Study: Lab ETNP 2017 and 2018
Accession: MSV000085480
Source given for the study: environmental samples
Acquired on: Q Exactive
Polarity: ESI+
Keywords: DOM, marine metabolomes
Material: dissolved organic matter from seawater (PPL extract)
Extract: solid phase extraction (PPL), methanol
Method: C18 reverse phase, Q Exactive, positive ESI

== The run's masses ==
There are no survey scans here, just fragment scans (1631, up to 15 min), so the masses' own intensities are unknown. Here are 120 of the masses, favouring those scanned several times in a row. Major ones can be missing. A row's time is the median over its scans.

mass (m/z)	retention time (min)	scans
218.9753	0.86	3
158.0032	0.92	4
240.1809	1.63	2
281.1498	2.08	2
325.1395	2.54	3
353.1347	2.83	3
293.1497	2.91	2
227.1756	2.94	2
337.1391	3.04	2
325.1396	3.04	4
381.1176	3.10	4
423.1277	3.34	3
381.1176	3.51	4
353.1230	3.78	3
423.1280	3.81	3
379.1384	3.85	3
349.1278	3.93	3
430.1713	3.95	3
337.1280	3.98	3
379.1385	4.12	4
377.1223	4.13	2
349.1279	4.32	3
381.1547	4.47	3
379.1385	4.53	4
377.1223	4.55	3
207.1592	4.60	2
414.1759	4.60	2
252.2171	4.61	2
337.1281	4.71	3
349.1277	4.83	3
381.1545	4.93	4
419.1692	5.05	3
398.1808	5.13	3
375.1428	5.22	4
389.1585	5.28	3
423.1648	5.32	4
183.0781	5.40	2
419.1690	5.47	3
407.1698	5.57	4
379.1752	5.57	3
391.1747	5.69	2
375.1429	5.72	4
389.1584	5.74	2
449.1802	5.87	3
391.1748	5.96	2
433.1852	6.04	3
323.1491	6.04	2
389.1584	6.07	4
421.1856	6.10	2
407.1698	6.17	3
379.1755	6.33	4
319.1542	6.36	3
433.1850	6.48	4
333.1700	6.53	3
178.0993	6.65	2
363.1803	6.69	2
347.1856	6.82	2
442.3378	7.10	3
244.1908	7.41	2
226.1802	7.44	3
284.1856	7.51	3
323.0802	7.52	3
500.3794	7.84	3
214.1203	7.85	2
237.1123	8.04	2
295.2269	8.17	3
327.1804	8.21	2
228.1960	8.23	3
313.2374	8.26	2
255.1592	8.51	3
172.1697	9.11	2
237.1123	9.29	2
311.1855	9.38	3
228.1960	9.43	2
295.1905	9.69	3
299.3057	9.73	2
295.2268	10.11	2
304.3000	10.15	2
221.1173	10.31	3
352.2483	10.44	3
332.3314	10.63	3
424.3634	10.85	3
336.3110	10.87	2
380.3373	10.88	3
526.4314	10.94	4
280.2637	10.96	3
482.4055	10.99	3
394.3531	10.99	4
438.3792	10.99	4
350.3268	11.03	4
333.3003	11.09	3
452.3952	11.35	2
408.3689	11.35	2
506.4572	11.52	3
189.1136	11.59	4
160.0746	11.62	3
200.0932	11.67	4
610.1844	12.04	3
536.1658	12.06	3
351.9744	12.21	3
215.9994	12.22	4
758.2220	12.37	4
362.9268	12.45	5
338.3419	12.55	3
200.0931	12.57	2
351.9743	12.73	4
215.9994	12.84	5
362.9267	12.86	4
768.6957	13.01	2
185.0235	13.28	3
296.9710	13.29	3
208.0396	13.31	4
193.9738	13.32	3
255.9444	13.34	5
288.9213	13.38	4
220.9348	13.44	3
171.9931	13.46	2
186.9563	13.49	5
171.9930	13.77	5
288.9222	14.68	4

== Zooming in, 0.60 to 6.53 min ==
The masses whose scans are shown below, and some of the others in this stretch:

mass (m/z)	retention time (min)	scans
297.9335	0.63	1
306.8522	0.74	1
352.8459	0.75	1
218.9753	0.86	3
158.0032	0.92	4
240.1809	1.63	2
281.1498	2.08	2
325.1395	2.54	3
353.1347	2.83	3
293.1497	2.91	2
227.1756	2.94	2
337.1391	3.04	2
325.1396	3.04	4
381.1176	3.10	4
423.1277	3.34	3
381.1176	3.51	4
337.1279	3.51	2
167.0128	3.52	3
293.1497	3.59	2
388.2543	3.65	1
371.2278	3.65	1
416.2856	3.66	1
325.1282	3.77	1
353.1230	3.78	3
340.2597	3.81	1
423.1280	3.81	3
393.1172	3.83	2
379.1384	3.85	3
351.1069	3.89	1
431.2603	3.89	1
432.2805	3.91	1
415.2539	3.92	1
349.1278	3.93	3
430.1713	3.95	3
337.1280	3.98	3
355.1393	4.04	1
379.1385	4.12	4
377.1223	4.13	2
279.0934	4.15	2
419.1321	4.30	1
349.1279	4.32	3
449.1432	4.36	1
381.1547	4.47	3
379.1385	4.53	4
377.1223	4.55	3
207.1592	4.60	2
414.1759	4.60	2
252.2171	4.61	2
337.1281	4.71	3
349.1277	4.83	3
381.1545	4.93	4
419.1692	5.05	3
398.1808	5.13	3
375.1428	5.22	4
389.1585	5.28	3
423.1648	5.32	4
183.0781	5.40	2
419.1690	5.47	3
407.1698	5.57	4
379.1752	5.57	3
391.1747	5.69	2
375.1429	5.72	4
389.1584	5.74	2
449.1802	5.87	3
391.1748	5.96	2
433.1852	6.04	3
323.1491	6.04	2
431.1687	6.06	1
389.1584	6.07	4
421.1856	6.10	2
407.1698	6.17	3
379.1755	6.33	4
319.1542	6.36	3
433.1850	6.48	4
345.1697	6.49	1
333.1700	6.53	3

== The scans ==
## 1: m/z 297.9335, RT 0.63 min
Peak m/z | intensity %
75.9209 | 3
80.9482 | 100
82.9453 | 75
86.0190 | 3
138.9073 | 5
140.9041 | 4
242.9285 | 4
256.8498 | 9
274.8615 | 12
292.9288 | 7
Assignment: Likely inorganic or metal-containing ion. Estimated probability 0.80.

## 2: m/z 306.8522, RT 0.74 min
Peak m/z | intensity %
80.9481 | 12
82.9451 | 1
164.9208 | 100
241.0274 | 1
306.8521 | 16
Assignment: Likely inorganic or metal-containing ion. Estimated probability 0.80.

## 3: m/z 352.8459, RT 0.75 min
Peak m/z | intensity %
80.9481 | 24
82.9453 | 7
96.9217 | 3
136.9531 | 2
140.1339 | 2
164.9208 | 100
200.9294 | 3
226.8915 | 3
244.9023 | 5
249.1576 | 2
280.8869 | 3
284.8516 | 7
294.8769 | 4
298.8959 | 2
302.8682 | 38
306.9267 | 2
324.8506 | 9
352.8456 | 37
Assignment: Likely inorganic or metal-containing ion. Estimated probability 0.80.

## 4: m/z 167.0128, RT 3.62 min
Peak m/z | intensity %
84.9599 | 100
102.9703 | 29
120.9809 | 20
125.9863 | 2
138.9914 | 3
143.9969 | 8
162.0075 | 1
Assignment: Likely inorganic or metal-containing ion. Estimated probability 0.80.

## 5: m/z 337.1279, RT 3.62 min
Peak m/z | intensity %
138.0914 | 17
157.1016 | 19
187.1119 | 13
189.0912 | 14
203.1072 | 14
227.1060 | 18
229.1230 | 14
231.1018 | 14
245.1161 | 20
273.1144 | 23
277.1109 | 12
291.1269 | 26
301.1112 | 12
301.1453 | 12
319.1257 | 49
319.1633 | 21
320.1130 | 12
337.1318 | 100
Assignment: By mass alone: 157.1016 C12H13+, 138.0914 C8H12NO+.

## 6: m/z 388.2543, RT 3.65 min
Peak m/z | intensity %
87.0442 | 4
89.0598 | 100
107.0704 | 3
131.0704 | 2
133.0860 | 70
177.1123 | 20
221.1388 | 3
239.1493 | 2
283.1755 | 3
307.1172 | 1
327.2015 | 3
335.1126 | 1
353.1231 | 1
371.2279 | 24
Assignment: Best structure, with high confidence: Octaethylene glycol, OCCOCCOCCOCCOCCOCCOCCOCCO (C16H34O9, [M+NH4]+). Estimated probability 0.91.
Peak assignments:
- 89.0598: C4H9O2+
- 133.0860: C6H13O3+
- 177.1123: C8H17O4+
- 371.2279: C16H35O9+ (NH3 lost)
Candidates for C16H34O9 [M+NH4]+, with the chance of each:
- Octaethylene glycol, OCCOCCOCCOCCOCCOCCOCCOCCO 91%
- other 9%

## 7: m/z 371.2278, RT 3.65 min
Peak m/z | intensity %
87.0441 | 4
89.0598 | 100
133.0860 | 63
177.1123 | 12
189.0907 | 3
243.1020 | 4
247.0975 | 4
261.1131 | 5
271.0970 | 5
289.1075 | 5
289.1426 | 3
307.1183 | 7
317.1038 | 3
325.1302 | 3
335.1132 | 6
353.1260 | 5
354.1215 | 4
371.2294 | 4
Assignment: Comes out with scan 6, and together they fit one molecule, C16H34O9, as [M+NH4]+ there and [M+H]+ here. Tentatively Octaethylene glycol, OCCOCCOCCOCCOCCOCCOCCOCCO (C16H34O9, [M+H]+). Estimated probability 0.64.
Peak assignments:
- 89.0598: C4H9O2+
- 133.0860: C6H13O3+
- 177.1123: C8H17O4+
- 371.2294: precursor
Candidates for C16H34O9 [M+H]+, with the chance of each:
- Octaethylene glycol, OCCOCCOCCOCCOCCOCCOCCOCCO 64%
- other 36%

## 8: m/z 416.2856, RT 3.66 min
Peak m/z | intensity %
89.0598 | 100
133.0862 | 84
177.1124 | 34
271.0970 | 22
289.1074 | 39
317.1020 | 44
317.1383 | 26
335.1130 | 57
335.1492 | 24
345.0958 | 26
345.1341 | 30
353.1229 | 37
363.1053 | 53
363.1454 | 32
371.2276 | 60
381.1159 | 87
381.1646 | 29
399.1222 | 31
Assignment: Ion formula C18H42NO9+; adduct and structure open. This scan alone may not settle the call. Some main peaks are unassigned, so the spectrum may be mixed.

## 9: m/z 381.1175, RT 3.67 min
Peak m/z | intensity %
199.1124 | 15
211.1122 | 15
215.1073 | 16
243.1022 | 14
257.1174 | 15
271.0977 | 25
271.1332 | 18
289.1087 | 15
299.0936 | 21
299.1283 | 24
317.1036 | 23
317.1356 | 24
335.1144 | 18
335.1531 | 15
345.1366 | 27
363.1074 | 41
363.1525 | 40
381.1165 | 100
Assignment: Best ion formula, uncertain: C18H21O9+. This scan alone may not settle the call. Estimated probability 0.79.
Peak assignments:
- 199.1124: C14H15O+
- 211.1122: C15H15O+
- 215.1073: C14H15O2+
- 243.1022: C15H15O3+
- 257.1174: C16H17O3+
- 271.0977: C16H15O4+
- 363.1074: C18H19O8+ (H2O lost)
- 381.1165: precursor

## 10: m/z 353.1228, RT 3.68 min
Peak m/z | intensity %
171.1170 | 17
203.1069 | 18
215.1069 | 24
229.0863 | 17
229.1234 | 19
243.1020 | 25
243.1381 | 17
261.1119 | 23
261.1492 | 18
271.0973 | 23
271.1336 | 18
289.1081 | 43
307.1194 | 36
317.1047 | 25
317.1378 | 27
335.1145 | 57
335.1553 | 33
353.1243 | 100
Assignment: Best ion formula, uncertain: C17H21O8+. Estimated probability 0.60.
Peak assignments:
- 171.1170: C13H15+
- 203.1069: C13H15O2+
- 215.1069: C14H15O2+
- 229.0863: C14H13O3+
- 229.1234: C15H17O2+
- 243.1020: C15H15O3+
- 261.1119: C15H17O4+ (C2H4O4 lost)
- 271.0973: C16H15O4+
- 289.1081: C16H17O5+ (CH2O2 + H2O lost)
- 353.1243: precursor

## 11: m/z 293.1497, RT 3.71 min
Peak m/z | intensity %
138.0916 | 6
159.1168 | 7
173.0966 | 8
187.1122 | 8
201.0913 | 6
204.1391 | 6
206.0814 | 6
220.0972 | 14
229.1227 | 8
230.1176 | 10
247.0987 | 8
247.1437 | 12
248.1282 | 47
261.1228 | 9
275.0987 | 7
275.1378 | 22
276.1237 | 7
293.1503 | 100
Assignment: Likely formula C15H20N2O4 ([M+H]+, ion C15H21N2O4+). Estimated probability 0.72.
Peak assignments:
- 138.0916: C8H12NO+
- 159.1168: C12H15+
- 173.0966: C12H13O+
- 187.1122: C13H15O+
- 201.0913: C13H13O2+ (C2H8N2O2 lost)
- 204.1391: C13H18NO+ (C2H3NO3 lost)
- 206.0814: C11H12NO3+ (C4H9NO lost)
- 220.0972: C12H14NO3+ (C3H7NO lost)
- 230.1176: C14H16NO2+ (CH5NO2 lost)
- 247.1437: C14H19N2O2+ (CH2O2 lost)
- 248.1282: C14H18NO3+ (CH3NO lost)
- 261.1228: C14H17N2O3+ (CH4O lost)
- 276.1237: C15H18NO4+ (NH3 lost)
- 293.1503: precursor
Candidates for C15H20N2O4 [M+H]+, with the chance of each:
- Bripiodionen, CC(C)C1OC(=C2C(=O)C(CC(N)=O)N=C2O)C=CC1C 6%
- Epiderstatin, CC1CC(C)C(O)=NC1=CC(=O)CC1CC(=O)N=C(O)C1 5%
- other 89%

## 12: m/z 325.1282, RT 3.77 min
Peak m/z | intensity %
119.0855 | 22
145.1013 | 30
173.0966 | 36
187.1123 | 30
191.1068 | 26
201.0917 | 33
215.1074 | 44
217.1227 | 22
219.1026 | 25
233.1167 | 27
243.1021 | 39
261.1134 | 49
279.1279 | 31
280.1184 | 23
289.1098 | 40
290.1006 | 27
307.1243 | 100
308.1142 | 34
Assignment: Mass differences fit CH2O2 + H2O to 261.1134. By mass alone: 145.1013 C11H13+, 119.0855 C9H11+.

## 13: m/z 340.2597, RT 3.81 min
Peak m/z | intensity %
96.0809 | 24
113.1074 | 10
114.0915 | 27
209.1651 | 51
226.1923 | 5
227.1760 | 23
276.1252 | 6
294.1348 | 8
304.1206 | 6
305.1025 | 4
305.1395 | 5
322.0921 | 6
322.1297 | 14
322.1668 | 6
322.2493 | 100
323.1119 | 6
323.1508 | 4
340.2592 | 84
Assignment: Tentatively O=C1CCCCCNC(=O)CCCCCNC(=O)CCCCCN1 (C18H33N3O3, [M+H]+). Estimated probability 0.67. Class: Lactams.
Peak assignments:
- 96.0809: C6H10N+
- 113.1074: C6H13N2+
- 114.0915: C6H12NO+
- 209.1651: C12H21N2O+
- 226.1923: C12H24N3O+
- 227.1760: C12H23N2O2+
- 322.2493: C18H32N3O2+ (H2O lost)
- 340.2592: precursor
Candidates, with the chance of each:
- O=C1CCCCCNC(=O)CCCCCNC(=O)CCCCCN1 as [M+H]+ 67%
- 6-[6-(6-aminohexanoylamino)hexanoylamino]hexanoic acid, NCCCCCC(=O)NCCCCCC(=O)NCCCCCC(=O)O as [M+H-H2O]+ 3%
- other 30%

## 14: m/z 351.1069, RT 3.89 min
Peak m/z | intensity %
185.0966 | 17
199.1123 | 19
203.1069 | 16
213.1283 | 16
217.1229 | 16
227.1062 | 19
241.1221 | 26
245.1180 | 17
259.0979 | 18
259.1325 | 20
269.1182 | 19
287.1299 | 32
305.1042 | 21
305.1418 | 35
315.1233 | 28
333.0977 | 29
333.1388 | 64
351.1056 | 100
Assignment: Mass differences fit H2O to 333.0977.

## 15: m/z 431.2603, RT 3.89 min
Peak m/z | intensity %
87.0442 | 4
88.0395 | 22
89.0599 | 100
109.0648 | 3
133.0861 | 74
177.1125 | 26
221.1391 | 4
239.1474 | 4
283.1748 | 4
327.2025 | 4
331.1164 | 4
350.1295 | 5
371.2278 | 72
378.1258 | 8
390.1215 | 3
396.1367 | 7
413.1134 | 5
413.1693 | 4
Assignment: Likely formula C17H35NO10 ([M+NH4]+, ion C17H39N2O10+). Estimated probability 0.79.
Peak assignments:
- 87.0442: C4H7O2+
- 88.0395: C3H6NO2+
- 89.0599: C4H9O2+
- 133.0861: C6H13O3+
- 177.1125: C8H17O4+
- 221.1391: C10H21O5+
- 283.1748: C12H27O7+
- 327.2025: C14H31O8+
- 371.2278: C16H35O9+ (CH4N2O lost)
Candidates for C17H35NO10 [M+NH4]+, with the chance of each:
- NC(=O)OCCOCCOCCOCCOCCOCCOCCOCCO (in silico) 22%
- other 78%

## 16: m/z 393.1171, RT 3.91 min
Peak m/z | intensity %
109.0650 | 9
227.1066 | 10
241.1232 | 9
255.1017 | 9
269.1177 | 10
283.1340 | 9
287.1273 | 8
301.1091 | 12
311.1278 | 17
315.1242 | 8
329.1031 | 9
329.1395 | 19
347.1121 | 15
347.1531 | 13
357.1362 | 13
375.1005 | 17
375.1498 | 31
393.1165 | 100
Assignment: Ion formula C19H21O9+; adduct and structure open. Possibly formed in the source. Estimated probability 0.92.
Peak assignments:
- 109.0650: C7H9O+
- 227.1066: C15H15O2+
- 241.1232: C16H17O2+
- 255.1017: C16H15O3+
- 269.1177: C17H17O3+
- 287.1273: C17H19O4+
- 329.1031: C18H17O6+ (CH2O2 + H2O lost)
- 347.1121: C18H19O7+ (CH2O2 lost)
- 393.1165: precursor

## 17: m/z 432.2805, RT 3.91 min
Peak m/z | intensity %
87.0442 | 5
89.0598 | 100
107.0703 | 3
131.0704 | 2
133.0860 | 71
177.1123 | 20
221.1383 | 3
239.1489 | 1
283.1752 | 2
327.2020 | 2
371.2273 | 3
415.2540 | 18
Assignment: Likely Nonaethylene glycol, OCCOCCOCCOCCOCCOCCOCCOCCOCCO (C18H38O10, [M+NH4]+). Estimated probability 0.88. Class: Organooxygen compounds.
Peak assignments:
- 87.0442: C4H7O2+
- 89.0598: C4H9O2+
- 133.0860: C6H13O3+
- 177.1123: C8H17O4+
- 415.2540: C18H39O10+ (NH3 lost)
Candidates for C18H38O10 [M+NH4]+, with the chance of each:
- Nonaethylene glycol, OCCOCCOCCOCCOCCOCCOCCOCCOCCO 88%
- other 12%

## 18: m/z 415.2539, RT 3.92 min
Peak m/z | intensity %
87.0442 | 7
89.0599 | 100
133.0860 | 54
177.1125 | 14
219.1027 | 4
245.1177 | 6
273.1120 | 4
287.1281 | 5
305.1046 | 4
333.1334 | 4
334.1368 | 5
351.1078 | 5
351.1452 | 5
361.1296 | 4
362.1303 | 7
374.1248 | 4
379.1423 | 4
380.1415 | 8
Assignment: Elutes with scan 17, and together they fit one molecule, C18H38O10, as [M+NH4]+ there and [M+H]+ here. From this scan alone: By mass alone: 133.0860 C6H13O3+, 89.0599 C4H9O2+, 87.0442 C4H7O2+. Often a marker: 133.0860 (polyethylene glycol unit), 89.0599 (polyethylene glycol unit); isomers are possible. Tentative formulas, best first: C18H39O10+, score 0.36. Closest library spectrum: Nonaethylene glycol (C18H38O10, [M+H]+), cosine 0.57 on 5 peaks; too weak to name it.

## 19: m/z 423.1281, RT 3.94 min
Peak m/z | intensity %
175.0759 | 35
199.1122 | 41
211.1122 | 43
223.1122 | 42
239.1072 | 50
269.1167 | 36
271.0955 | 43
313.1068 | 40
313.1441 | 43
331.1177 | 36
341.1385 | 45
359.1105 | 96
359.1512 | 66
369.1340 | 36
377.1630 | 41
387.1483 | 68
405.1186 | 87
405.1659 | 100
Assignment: Ion formula C20H23O10+; adduct and structure open. This scan alone may not settle the call. Estimated probability 0.91.
Peak assignments:
- 175.0759: C11H11O2+
- 199.1122: C14H15O+
- 211.1122: C15H15O+
- 223.1122: C16H15O+
- 239.1072: C16H15O2+
- 269.1167: C17H17O3+
- 313.1068: C18H17O5+
- 331.1177: C18H19O6+ (C2H4O4 lost)
- 405.1186: C20H21O9+ (H2O lost)

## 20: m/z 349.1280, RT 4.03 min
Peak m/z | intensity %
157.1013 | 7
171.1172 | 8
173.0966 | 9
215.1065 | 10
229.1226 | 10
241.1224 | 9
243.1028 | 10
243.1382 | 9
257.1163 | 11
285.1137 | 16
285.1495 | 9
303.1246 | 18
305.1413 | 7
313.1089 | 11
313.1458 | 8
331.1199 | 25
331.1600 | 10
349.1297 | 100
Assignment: Likely formula C18H20O7 ([M+H]+, ion C18H21O7+). Estimated probability 0.78.
Peak assignments:
- 157.1013: C12H13+
- 171.1172: C13H15+
- 173.0966: C12H13O+
- 215.1065: C14H15O2+
- 229.1226: C15H17O2+
- 241.1224: C16H17O2+
- 243.1028: C15H15O3+
- 243.1382: C16H19O2+
- 349.1297: precursor

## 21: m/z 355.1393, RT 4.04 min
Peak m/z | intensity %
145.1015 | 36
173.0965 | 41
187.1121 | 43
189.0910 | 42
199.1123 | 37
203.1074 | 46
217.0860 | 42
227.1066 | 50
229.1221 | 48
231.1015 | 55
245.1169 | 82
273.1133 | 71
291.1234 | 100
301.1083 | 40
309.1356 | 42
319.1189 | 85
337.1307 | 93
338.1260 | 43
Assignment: Mass differences fit 2 H2O to 319.1189, 3 H2O to 301.1083, CH2O2 + H2O to 291.1234. By mass alone: 145.1015 C11H13+.

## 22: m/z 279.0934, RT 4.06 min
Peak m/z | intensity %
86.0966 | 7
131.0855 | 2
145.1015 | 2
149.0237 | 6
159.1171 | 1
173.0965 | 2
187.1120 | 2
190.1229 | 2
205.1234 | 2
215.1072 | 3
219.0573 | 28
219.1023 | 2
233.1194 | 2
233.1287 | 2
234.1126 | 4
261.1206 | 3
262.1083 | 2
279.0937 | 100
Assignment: By mass alone: 86.0966 C5H12N+. Often a marker: 86.0966 (leucine or isoleucine immonium); isomers are possible.

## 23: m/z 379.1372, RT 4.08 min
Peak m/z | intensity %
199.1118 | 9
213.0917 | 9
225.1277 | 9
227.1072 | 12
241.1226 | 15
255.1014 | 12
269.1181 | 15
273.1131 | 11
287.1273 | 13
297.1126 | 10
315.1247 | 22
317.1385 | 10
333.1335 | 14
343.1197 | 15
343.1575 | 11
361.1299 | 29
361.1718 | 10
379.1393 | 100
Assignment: Ion formula C19H23O8+; adduct and structure open. Estimated probability 0.98.
Peak assignments:
- 199.1118: C14H15O+
- 213.0917: C14H13O2+
- 225.1277: C16H17O+
- 227.1072: C15H15O2+
- 241.1226: C16H17O2+
- 255.1014: C16H15O3+
- 269.1181: C17H17O3+
- 273.1131: C16H17O4+
- 287.1273: C17H19O4+ (C2H4O4 lost)
- 297.1126: C18H17O4+
- 317.1385: C18H21O5+ (CH2O3 lost)
- 333.1335: C18H21O6+ (CH2O2 lost)
- 379.1393: precursor

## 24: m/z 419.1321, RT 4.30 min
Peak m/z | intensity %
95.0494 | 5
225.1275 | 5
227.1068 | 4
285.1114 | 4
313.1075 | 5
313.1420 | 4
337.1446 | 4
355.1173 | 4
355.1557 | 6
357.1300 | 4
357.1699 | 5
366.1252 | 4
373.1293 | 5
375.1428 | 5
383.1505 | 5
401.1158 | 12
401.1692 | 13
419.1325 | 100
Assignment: Best ion formula, uncertain: C19H24NaO9+. Another ion of the same compound would help confirm this.

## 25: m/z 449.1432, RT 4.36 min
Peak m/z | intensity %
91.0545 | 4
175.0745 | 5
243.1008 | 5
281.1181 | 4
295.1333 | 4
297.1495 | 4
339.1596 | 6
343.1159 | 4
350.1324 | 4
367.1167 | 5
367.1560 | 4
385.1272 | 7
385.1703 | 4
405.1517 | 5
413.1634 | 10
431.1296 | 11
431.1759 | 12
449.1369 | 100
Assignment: Mass differences fit CH2O2 + H2O to 385.1272. By mass alone: 91.0545 C7H7+. Often a marker: 91.0545 (benzyl or tropylium); isomers are possible.

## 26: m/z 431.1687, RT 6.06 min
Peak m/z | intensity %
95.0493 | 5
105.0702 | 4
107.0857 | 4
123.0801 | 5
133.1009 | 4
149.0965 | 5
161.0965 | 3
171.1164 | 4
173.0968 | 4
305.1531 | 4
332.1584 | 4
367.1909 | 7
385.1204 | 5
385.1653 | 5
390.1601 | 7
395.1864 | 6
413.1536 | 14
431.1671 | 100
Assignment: Best ion formula, uncertain: C21H28NaO8+. This scan alone may not settle the call.

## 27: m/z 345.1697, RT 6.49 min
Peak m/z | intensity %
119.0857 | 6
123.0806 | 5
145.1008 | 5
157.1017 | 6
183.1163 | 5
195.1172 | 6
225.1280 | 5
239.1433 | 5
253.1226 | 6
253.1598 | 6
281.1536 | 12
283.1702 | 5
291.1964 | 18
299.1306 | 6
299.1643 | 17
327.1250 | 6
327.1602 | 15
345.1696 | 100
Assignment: Ion formula C20H25O5+; adduct and structure open. Estimated probability 1.00.
Peak assignments:
- 119.0857: C9H11+
- 123.0806: C8H11O+
- 145.1008: C11H13+
- 157.1017: C12H13+
- 183.1163: C14H15+
- 195.1172: C15H15+
- 225.1280: C16H17O+
- 239.1433: C17H19O+
- 253.1226: C17H17O2+ (C3H8O3 lost)
- 253.1598: C18H21O+ (C2H4O4 lost)
- 281.1536: C19H21O2+ (CH2O2 + H2O lost)
- 283.1702: C19H23O2+ (CH2O3 lost)
- 299.1643: C19H23O3+ (CH2O2 lost)
- 327.1602: C20H23O4+ (H2O lost)
- 345.1696: precursor

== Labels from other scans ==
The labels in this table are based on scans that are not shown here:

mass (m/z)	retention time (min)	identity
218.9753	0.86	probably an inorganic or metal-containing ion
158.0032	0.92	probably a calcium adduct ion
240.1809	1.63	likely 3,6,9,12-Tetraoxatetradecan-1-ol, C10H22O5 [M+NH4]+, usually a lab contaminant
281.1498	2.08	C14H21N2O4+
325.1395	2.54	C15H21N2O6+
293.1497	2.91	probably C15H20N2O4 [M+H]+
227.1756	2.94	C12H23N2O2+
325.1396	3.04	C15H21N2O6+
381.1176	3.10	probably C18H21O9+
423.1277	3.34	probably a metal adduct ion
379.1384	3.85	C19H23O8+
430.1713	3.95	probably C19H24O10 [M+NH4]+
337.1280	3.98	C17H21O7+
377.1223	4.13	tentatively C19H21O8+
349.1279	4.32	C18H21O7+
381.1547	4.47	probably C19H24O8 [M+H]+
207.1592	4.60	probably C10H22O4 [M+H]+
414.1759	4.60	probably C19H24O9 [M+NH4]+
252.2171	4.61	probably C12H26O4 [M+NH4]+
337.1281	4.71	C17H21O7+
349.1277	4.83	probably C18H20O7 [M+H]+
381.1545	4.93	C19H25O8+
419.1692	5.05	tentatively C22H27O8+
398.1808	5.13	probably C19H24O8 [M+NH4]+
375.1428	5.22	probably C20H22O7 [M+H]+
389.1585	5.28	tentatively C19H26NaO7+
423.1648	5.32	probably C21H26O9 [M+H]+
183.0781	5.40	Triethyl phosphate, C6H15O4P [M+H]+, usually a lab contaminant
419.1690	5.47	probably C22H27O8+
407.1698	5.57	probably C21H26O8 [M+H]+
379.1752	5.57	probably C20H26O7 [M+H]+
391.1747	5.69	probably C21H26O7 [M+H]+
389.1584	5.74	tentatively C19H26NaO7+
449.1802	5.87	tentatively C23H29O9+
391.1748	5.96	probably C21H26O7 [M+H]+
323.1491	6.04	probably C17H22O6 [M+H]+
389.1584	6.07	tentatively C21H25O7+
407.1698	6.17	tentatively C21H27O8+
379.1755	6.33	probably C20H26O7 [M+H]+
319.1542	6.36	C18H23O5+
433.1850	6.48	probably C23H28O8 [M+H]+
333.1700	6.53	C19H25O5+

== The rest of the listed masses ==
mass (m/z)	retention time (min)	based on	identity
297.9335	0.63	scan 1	probably an inorganic or metal-containing ion
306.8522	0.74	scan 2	probably an inorganic or metal-containing ion
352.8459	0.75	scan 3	probably an inorganic or metal-containing ion
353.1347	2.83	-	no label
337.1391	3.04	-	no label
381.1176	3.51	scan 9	tentatively C18H21O9+
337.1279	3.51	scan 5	no label
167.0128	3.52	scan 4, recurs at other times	probably an inorganic or metal-containing ion (perhaps background, or a peak's tail)
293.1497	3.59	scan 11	probably C15H20N2O4 [M+H]+
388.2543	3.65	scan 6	Octaethylene glycol, C16H34O9 [M+NH4]+, usually a lab contaminant
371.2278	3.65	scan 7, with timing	probably [M+H]+ of the molecule that gives 388.2543 (Octaethylene glycol), usually a lab contaminant
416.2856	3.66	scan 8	probably C18H42NO9+ (the spectrum may be mixed)
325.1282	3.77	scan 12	no label
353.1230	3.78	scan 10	tentatively C17H21O8+
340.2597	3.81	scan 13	tentatively O=C1CCCCCNC(=O)CCCCCNC(=O)CCCCCN1, C18H33N3O3 [M+H]+, usually a lab contaminant
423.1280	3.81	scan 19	probably C20H23O10+
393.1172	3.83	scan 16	probably C19H21O9+
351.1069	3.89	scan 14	no label
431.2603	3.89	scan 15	probably C17H35NO10 [M+NH4]+
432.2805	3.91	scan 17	likely Nonaethylene glycol, C18H38O10 [M+NH4]+, usually a lab contaminant
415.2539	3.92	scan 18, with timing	probably [M+H]+ of the molecule that gives 432.2805 (likely Nonaethylene glycol), usually a lab contaminant
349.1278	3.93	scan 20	probably C18H20O7 [M+H]+
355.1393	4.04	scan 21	no label
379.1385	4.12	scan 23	C19H23O8+
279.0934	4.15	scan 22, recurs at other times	no label (perhaps background, or a peak's tail)
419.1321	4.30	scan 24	tentatively C19H24NaO9+
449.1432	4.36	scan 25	no label
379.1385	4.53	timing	probably [M+H-H2O]+ of the molecule that gives 414.1759 (C19H24O9)
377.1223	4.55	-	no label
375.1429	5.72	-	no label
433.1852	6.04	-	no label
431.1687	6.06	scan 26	tentatively C21H28NaO8+
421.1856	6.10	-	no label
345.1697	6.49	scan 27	C20H25O5+

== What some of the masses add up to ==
- At 3.65 min, 2 masses probably come from one molecule, Octaethylene glycol (C16H34O9), usually a lab contaminant: 388.2543 [M+NH4]+ and 371.2278 [M+H]+.
- At 3.91 min, 2 masses probably come from one molecule, likely Nonaethylene glycol (C18H38O10), usually a lab contaminant: 432.2805 [M+NH4]+ and 415.2539 [M+H]+.
- At 4.60 min, 2 masses probably come from one molecule, C19H24O9: 414.1759 [M+NH4]+ and 379.1385 [M+H-H2O]+.